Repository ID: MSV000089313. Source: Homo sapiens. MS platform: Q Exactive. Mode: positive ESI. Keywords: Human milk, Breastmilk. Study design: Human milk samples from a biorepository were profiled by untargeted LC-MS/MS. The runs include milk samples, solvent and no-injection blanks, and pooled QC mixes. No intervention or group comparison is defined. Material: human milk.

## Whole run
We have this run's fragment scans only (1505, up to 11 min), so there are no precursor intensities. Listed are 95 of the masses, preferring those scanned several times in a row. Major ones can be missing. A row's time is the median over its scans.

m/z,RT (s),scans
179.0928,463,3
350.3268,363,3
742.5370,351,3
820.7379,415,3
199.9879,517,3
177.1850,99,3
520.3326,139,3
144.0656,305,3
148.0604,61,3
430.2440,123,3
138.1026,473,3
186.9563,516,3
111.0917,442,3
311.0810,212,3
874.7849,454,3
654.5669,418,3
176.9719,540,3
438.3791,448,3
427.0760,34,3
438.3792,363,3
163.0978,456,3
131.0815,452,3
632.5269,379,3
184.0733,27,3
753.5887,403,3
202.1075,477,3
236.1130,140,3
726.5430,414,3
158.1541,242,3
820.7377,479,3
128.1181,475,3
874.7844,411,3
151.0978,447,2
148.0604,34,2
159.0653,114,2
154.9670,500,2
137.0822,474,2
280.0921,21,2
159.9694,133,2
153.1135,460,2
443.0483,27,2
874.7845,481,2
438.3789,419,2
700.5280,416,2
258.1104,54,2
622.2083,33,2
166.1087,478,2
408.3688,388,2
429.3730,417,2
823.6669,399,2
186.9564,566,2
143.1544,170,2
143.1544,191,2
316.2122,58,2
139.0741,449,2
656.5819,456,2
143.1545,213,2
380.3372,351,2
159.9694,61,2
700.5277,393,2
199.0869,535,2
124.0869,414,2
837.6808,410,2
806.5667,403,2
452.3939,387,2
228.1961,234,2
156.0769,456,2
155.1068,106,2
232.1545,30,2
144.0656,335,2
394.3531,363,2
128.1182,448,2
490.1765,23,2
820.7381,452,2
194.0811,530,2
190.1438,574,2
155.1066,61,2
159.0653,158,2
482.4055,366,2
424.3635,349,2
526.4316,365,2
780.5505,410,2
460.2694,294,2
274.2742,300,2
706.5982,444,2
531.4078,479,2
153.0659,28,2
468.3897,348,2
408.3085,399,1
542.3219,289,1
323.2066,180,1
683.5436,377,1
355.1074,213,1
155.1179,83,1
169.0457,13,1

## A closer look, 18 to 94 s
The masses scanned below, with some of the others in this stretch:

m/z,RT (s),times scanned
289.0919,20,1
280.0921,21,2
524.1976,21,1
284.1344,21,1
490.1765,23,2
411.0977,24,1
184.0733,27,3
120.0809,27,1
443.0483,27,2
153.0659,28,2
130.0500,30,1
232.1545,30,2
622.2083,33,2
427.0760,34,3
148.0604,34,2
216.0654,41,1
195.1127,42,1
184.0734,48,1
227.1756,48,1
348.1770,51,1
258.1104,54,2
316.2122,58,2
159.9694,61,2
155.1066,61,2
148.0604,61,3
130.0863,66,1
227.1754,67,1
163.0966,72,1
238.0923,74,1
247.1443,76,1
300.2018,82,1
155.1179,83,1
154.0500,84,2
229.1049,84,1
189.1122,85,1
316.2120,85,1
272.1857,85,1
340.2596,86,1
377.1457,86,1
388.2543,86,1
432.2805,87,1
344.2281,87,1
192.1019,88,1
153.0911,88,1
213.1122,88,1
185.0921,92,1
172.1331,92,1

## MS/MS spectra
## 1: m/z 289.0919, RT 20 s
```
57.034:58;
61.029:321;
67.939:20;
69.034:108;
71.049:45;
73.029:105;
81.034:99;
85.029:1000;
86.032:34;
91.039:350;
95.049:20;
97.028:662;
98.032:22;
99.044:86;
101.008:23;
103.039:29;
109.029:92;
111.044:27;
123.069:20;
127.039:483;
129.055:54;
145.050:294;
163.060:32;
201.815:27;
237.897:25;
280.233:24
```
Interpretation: Composition C12H17O8+; not identified further. Confidence 1.00.
Assigned peaks: 57.034 = C3H5O+; 61.029 = C2H5O2+; 69.034 = C4H5O+; 71.049 = C4H7O+; 73.029 = C3H5O2+; 81.034 = C5H5O+; 85.029 = C4H5O2+; 91.039 = C3H7O3+; 97.028 = C5H5O2+; 99.044 = C5H7O2+; 109.029 = C6H5O2+; 127.039 = C6H7O3+; 129.055 = C6H9O3+; 145.050 = C6H9O4+

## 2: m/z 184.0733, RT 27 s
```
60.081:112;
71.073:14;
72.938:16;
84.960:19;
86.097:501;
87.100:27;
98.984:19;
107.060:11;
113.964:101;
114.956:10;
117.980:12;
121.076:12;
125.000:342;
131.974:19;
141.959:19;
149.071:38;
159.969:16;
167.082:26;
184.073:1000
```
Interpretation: Putatively Phosphocholine (C5H14NO4P, [M+H]+): C[N+](C)(C)CCOP(=O)([O-])O. Compound class: Organic nitrogen compounds > Organonitrogen compounds.
Assigned peaks: 60.081 = C3H10N+ protonated trimethylamine; 86.097 = C5H12N+ (H3PO4 lost); 98.984 = H4O4P+ (C5H11N lost); 125.000 = C2H6O4P+ (C3H9N lost); 184.073 = precursor

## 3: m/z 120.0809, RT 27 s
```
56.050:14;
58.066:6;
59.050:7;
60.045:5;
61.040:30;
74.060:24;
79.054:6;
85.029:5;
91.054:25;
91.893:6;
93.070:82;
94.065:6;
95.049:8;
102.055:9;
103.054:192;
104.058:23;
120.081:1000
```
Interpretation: Composition C8H10N+; not identified further. Confidence 1.00.
Assigned peaks: 56.050 = C3H6N+ (C5H4 lost); 91.054 = C7H7+ (CH3N lost); 93.070 = C7H9+ (HCN lost); 103.054 = C8H7+ (NH3 lost); 120.081 = precursor

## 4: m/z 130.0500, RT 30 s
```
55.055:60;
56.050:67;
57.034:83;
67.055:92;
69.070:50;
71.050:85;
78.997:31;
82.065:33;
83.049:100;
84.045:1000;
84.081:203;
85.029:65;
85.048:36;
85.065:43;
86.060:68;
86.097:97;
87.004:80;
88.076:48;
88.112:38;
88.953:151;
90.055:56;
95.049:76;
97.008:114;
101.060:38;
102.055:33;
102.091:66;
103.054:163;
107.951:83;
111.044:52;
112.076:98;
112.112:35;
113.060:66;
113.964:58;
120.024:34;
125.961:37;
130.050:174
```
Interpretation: Composition C5H8NO3+; not identified further. Confidence 1.00.
Assigned peaks: 55.055 = C4H7+ (CHNO3 lost); 56.050 = C3H6N+ (C2H2O3 lost); 57.034 = C3H5O+ (C2H3NO2 lost); 71.050 = C4H7O+ (CHNO2 lost); 84.045 = C4H6NO+ (CH2O2 lost); 85.029 = C4H5O2+ (CH3NO lost); 86.060 = C4H8NO+ (CO2 lost); 130.050 = precursor
Ranked candidates: Pyroglutamic acid, O=C1CCC(C(=O)O)N1 as [M+H]+ 8%; 4-hydroxy-2,3-dihydro-1H-pyrrole-2-carboxylic acid, O=C(O)C1CC(O)=CN1 as [M+H]+ 6%; glutamic acid, NC(CCC(=O)O)C(=O)O as [M+H-H2O]+ 5%; 3,4-dihydro-2H-1,4-oxazine-3-carboxylic acid, O=C(O)C1COC=CN1 as [M+H]+ 4%; other 77%

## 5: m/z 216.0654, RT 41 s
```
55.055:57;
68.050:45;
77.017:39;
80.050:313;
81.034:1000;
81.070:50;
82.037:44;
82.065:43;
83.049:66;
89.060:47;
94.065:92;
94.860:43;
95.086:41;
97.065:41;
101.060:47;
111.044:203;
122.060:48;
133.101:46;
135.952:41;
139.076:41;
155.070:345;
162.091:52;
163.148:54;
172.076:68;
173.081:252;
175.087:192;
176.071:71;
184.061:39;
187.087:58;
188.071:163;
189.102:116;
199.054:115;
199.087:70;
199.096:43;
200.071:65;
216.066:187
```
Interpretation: Composition C12H10NO3+; not identified further. This ion alone may not settle the call. Confidence 0.91.
Assigned peaks: 68.050 = C4H6N+; 80.050 = C5H6N+; 81.034 = C5H5O+; 111.044 = C6H7O2+; 172.076 = C11H10NO+ (CO2 lost); 188.071 = C11H10NO2+ (CO lost); 216.066 = precursor

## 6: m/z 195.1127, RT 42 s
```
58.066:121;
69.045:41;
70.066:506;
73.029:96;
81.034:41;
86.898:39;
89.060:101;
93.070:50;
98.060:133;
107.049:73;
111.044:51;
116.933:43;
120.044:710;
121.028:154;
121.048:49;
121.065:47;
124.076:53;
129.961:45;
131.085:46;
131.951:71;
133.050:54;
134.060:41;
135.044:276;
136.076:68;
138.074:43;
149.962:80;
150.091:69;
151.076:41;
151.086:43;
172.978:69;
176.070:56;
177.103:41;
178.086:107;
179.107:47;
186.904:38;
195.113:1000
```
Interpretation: Composition C10H15N2O2+; not identified further. Confidence 0.95.
Assigned peaks: 58.066 = C3H8N+; 69.045 = C3H5N2+; 70.066 = C4H8N+; 73.029 = C3H5O2+; 81.034 = C5H5O+; 93.070 = C7H9+; 98.060 = C5H8NO+ (C5H7NO lost); 107.049 = C7H7O+ (C3H8N2O lost); 111.044 = C6H7O2+ (C4H8N2 lost); 120.044 = C7H6NO+ (C3H9NO lost); 121.028 = C7H5O2+ (C3H10N2 lost); 121.065 = C8H9O+ (C2H6N2O lost); 124.076 = C7H10NO+ (C3H5NO lost); 134.060 = C8H8NO+ (C2H7NO lost); 135.044 = C8H7O2+ (C2H8N2 lost); 136.076 = C8H10NO+ (C2H5NO lost); 150.091 = C9H12NO+ (CH3NO lost); 151.076 = C9H11O2+ (CH4N2 lost); 151.086 = C8H11N2O+ (C2H4O lost); 177.103 = C10H13N2O+ (H2O lost); 178.086 = C10H12NO2+ (NH3 lost); 195.113 = precursor

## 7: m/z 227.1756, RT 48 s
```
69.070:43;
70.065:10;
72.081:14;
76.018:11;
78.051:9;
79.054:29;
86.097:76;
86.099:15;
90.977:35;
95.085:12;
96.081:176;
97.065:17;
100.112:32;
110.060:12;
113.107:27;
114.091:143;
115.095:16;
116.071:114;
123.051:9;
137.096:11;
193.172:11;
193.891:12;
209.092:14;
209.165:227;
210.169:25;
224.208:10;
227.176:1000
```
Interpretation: Composition C12H23N2O2+; not identified further. Confidence 0.99.
Assigned peaks: 69.070 = C5H9+; 70.065 = C4H8N+; 72.081 = C4H10N+; 79.054 = C6H7+; 86.097 = C5H12N+; 95.085 = C7H11+; 96.081 = C6H10N+; 97.065 = C6H9O+; 100.112 = C6H14N+; 110.060 = C6H8NO+; 113.107 = C6H13N2+; 114.091 = C6H12NO+; 116.071 = C5H10NO2+; 137.096 = C9H13O+ (C3H10N2O lost); 209.165 = C12H21N2O+ (H2O lost); 227.176 = precursor

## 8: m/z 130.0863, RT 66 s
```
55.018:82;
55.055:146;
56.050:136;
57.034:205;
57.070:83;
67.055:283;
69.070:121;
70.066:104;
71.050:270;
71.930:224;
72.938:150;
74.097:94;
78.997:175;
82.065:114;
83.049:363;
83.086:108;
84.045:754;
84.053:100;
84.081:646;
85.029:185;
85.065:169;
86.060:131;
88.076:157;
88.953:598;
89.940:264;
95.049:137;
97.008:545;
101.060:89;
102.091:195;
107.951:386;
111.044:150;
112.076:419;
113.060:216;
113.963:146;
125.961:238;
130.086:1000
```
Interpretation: Composition C6H12NO2+; not identified further. Confidence 1.00.
Assigned peaks: 55.018 = C3H3O+ (C3H9NO lost); 55.055 = C4H7+ (C2H5NO2 lost); 56.050 = C3H6N+ (C3H6O2 lost); 57.034 = C3H5O+ (C3H7NO lost); 57.070 = C4H9+ (C2H3NO2 lost); 67.055 = C5H7+ (CH5NO2 lost); 69.070 = C5H9+ (CH3NO2 lost); 70.066 = C4H8N+ (C2H4O2 lost); 71.050 = C4H7O+ (C2H5NO lost); 74.097 = C4H12N+ (C2O2 lost); 82.065 = C5H8N+ (CH4O2 lost); 83.049 = C5H7O+ (CH5NO lost); 84.045 = C4H6NO+ (C2H6O lost); 84.081 = C5H10N+ (CH2O2 lost); 85.029 = C4H5O2+ (C2H7N lost); 85.065 = C5H9O+ (CH3NO lost); 86.060 = C4H8NO+ (C2H4O lost); 88.076 = C4H10NO+ (C2H2O lost); 95.049 = C6H7O+ (H2O + NH3 lost); 101.060 = C5H9O2+ (CH3N lost); 102.091 = C5H12NO+ (CO lost); 112.076 = C6H10NO+ (H2O lost); 113.060 = C6H9O2+ (NH3 lost); 130.086 = precursor
Ranked candidates: Afegostat, OCC1CNCC(O)C1O as [M+H-H2O]+ 26%; Nipecotic acid, O=C(O)C1CCCNC1 as [M+H]+ 15%; Fagomine, OCC1NCCC(O)C1O as [M+H-H2O]+ 4%; other 55%

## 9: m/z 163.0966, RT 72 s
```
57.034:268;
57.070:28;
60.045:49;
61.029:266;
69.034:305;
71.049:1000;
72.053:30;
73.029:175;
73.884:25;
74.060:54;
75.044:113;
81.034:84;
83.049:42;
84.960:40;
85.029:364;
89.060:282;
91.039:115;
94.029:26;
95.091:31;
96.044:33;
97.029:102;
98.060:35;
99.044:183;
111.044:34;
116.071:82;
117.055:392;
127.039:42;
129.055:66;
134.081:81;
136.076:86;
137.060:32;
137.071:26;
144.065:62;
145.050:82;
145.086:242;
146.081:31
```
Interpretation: Composition C7H15O4+; not identified further. Confidence 1.00.
Assigned peaks: 57.034 = C3H5O+; 61.029 = C2H5O2+; 69.034 = C4H5O+; 71.049 = C4H7O+ (C3H8O3 lost); 73.029 = C3H5O2+ (C4H10O2 lost); 75.044 = C3H7O2+ (C4H8O2 lost); 81.034 = C5H5O+; 83.049 = C5H7O+; 85.029 = C4H5O2+; 89.060 = C4H9O2+ (C3H6O2 lost); 91.039 = C3H7O3+ (C4H8O lost); 97.029 = C5H5O2+; 99.044 = C5H7O2+; 117.055 = C5H9O3+ (C2H6O lost); 129.055 = C6H9O3+; 145.086 = C7H13O3+ (H2O lost)

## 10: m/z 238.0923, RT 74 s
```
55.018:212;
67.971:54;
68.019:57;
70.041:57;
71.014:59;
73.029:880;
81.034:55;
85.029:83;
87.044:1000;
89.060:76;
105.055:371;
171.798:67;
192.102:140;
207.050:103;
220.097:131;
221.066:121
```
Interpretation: Likely formula C8H12O7 ([M+NH4]+, ion C8H16NO7+). Confidence 0.98.
Assigned peaks: 55.018 = C3H3O+; 71.014 = C3H3O2+; 73.029 = C3H5O2+; 81.034 = C5H5O+; 85.029 = C4H5O2+; 87.044 = C4H7O2+; 89.060 = C4H9O2+; 105.055 = C4H9O3+; 207.050 = C7H11O7+ (CH5N lost); 221.066 = C8H13O7+ (NH3 lost)

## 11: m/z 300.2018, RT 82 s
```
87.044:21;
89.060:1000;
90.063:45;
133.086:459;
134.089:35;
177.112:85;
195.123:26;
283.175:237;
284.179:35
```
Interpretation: C12H26O7, seen as [M+NH4]+; assigned to Hexaethylene glycol, OCCOCCOCCOCCOCCOCCO. Confidence 0.94. Class: Organooxygen compounds.
Assigned peaks: 89.060 = C4H9O2+; 133.086 = C6H13O3+; 283.175 = C12H27O7+ (NH3 lost)
Ranked candidates for C12H26O7 [M+NH4]+: Hexaethylene glycol, OCCOCCOCCOCCOCCOCCO 94%; other 6%

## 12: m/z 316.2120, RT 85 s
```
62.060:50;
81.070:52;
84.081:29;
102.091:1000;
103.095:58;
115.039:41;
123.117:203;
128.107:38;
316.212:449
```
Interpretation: Likely formula C16H29NO5 ([M+H]+, ion C16H30NO5+). Confidence 0.92. Class: Fatty Acyls.
Assigned peaks: 62.060 = C2H8NO+; 81.070 = C6H9+; 102.091 = C5H12NO+; 115.039 = C5H7O3+; 123.117 = C9H15+; 316.212 = precursor
Ranked candidates for C16H29NO5 [M+H]+: COC(=O)CCC(=O)OCCN1C(C)(C)CC(O)CC1(C)C 11%; CC1(C)CC(OC(=O)CCCC(=O)O)CC(C)(C)N1CCO (in silico) 3%; COC(=O)CCC(=O)OC1CC(C)(C)N(CCO)C(C)(C)C1 (in silico) 3%; other 83%

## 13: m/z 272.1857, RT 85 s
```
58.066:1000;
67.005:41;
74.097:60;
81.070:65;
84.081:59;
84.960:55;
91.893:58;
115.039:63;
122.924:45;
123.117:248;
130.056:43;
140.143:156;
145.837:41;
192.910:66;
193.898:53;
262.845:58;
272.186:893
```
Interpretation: Likely formula C14H25NO4 ([M+H]+, ion C14H26NO4+). Confidence 0.95. Class: Fatty Acyls.
Assigned peaks: 58.066 = C3H8N+; 74.097 = C4H12N+; 81.070 = C6H9+; 84.081 = C5H10N+; 115.039 = C5H7O3+; 123.117 = C9H15+; 140.143 = C9H18N+; 272.186 = precursor
Ranked candidates for C14H25NO4 [M+H]+: COC(=O)CCC(=O)OC1CC(C)(C)NC(C)(C)C1 25%; CC1(C)CC(OC(=O)CCCC(=O)O)CC(C)(C)N1 23%; CC(CC(=O)OC1CC(C)(C)NC(C)(C)C1)C(=O)O 4%; other 48%

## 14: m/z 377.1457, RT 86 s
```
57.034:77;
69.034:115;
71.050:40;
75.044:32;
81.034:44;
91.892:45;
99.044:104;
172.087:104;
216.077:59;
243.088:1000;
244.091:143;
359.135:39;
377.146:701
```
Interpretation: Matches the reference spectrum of Riboflavin. Formula C17H20N4O6, ion [M+H]+, structure Cc1cc2nc3c(=O)[nH]c(=O)nc-3n(CC(O)C(O)C(O)CO)c2cc1C.
Assigned peaks: 57.034 = C3H5O+; 69.034 = C4H5O+; 71.050 = C4H7O+; 75.044 = C3H7O2+; 81.034 = C5H5O+; 99.044 = C5H7O2+; 172.087 = C10H10N3+; 216.077 = C11H10N3O2+; 243.088 = C12H11N4O2+; 359.135 = C17H19N4O5+ (H2O lost); 377.146 = precursor

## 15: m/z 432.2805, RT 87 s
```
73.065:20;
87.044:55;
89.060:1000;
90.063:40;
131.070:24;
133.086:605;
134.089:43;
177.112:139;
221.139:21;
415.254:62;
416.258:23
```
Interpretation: Nonaethylene glycol, OCCOCCOCCOCCOCCOCCOCCOCCOCCO or a close isomer (C18H38O10, [M+NH4]+). Confidence 0.94. Class: Organooxygen compounds.
Assigned peaks: 87.044 = C4H7O2+; 89.060 = C4H9O2+; 133.086 = C6H13O3+; 177.112 = C8H17O4+; 415.254 = C18H39O10+ (NH3 lost)
Ranked candidates for C18H38O10 [M+NH4]+: Nonaethylene glycol, OCCOCCOCCOCCOCCOCCOCCOCCOCCO 44%; other 56%

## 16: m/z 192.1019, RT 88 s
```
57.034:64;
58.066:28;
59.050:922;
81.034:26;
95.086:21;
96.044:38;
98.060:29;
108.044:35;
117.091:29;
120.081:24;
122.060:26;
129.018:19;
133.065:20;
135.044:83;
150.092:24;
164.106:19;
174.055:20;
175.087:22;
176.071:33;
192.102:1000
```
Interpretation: Composition C11H14NO2+; not identified further. Confidence 0.97.
Assigned peaks: 57.034 = C3H5O+; 59.050 = C3H7O+; 96.044 = C5H6NO+ (C6H8O lost); 135.044 = C8H7O2+ (C3H7N lost); 192.102 = precursor

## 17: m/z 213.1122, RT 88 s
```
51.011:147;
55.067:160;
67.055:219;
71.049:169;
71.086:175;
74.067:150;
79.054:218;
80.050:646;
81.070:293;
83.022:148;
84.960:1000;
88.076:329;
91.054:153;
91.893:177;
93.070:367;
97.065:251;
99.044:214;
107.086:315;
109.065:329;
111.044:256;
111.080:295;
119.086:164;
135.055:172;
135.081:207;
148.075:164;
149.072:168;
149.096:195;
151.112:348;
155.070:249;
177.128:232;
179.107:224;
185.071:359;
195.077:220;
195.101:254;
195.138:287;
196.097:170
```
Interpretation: Composition C11H17O4+; not identified further.

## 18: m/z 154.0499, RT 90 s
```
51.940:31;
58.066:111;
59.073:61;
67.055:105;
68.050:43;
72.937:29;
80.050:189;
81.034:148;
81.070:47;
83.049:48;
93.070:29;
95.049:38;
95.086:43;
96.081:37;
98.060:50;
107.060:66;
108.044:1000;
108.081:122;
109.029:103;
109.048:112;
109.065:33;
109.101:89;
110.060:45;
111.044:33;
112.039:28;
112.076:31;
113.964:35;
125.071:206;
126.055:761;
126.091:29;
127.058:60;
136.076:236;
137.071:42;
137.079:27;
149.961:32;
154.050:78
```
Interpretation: Likely formula C7H7NO3 ([M+H]+, ion C7H8NO3+). Confidence 0.81.
Assigned peaks: 67.055 = C5H7+ (C2HNO3 lost); 68.050 = C4H6N+ (C3H2O3 lost); 80.050 = C5H6N+ (C2H2O3 lost); 81.034 = C5H5O+ (C2H3NO2 lost); 83.049 = C5H7O+ (C2HNO2 lost); 98.060 = C5H8NO+ (C2O2 lost); 108.044 = C6H6NO+ (CH2O2 lost); 109.029 = C6H5O2+ (CH3NO lost); 110.060 = C6H8NO+ (CO2 lost); 126.055 = C6H8NO2+ (CO lost); 154.050 = precursor

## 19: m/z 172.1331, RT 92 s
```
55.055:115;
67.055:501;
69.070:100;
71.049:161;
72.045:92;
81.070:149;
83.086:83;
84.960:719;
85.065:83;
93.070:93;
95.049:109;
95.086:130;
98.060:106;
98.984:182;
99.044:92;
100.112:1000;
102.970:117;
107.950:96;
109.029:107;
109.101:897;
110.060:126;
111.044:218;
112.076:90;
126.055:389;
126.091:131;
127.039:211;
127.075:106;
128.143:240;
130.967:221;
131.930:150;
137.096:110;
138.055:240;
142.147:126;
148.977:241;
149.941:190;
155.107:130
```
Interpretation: Composition C9H18NO2+; not identified further. Confidence 1.00.
Assigned peaks: 55.055 = C4H7+; 67.055 = C5H7+; 69.070 = C5H9+; 71.049 = C4H7O+; 81.070 = C6H9+ (C3H9NO2 lost); 83.086 = C6H11+ (C3H7NO2 lost); 85.065 = C5H9O+ (C4H9NO lost); 93.070 = C7H9+; 95.049 = C6H7O+; 95.086 = C7H11+ (C2H7NO2 lost); 99.044 = C5H7O2+ (C4H11N lost); 109.101 = C8H13+ (CH5NO2 lost); 127.075 = C7H11O2+ (C2H7N lost); 137.096 = C9H13O+ (H2O + NH3 lost); 155.107 = C9H15O2+ (NH3 lost)

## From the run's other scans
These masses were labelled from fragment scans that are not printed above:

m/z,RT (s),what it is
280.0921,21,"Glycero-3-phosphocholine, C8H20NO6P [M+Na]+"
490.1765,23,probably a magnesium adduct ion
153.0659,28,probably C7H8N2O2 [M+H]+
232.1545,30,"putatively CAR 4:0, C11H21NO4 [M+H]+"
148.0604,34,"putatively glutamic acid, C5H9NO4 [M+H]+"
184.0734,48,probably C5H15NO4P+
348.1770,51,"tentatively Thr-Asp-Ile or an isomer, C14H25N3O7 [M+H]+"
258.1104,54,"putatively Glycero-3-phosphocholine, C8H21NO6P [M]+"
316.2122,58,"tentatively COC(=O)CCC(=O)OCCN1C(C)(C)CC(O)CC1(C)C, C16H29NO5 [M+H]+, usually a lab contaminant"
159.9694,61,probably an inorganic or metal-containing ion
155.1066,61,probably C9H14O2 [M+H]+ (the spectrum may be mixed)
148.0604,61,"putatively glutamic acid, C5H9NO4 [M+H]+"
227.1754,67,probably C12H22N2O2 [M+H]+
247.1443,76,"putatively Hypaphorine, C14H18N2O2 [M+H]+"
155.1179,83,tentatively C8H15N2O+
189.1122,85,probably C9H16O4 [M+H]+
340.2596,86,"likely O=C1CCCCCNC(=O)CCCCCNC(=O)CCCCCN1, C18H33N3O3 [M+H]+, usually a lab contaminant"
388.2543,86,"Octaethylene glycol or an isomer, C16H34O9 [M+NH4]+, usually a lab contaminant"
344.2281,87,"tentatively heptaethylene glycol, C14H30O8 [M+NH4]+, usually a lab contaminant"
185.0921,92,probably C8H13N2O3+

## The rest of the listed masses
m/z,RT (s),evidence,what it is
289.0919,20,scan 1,C12H17O8+
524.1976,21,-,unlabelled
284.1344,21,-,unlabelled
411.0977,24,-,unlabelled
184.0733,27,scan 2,"putatively Phosphocholine, C5H14NO4P [M+H]+"
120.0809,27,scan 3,C8H10N+
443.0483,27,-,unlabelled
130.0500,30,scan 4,C5H8NO3+
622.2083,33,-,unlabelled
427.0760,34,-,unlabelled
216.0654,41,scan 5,probably C12H10NO3+
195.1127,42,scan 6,C10H15N2O2+
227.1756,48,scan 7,C12H23N2O2+
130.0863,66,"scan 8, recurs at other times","C6H12NO2+ (perhaps background, or a peak's tail)"
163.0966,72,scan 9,C7H15O4+
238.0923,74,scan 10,probably C8H12O7 [M+NH4]+
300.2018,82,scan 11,"Hexaethylene glycol, C12H26O7 [M+NH4]+, usually a lab contaminant"
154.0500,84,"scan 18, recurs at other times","probably C7H7NO3 [M+H]+ (perhaps background, or a peak's tail)"
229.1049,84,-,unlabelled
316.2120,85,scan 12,probably C16H29NO5 [M+H]+
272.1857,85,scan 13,probably C14H25NO4 [M+H]+
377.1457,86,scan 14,"putatively Riboflavin, C17H20N4O6 [M+H]+"
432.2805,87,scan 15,"Nonaethylene glycol or an isomer, C18H38O10 [M+NH4]+, usually a lab contaminant"
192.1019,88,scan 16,C11H14NO2+
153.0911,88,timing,probably [M+H-2H2O]+ of the molecule that gives 189.1122 (C9H16O4)
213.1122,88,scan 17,probably C11H17O4+
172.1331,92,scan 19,C9H18NO2+

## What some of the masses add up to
- At 85 s, 2 masses probably come from one molecule, C9H16O4: 189.1122 [M+H]+ and 153.0911 [M+H-2H2O]+.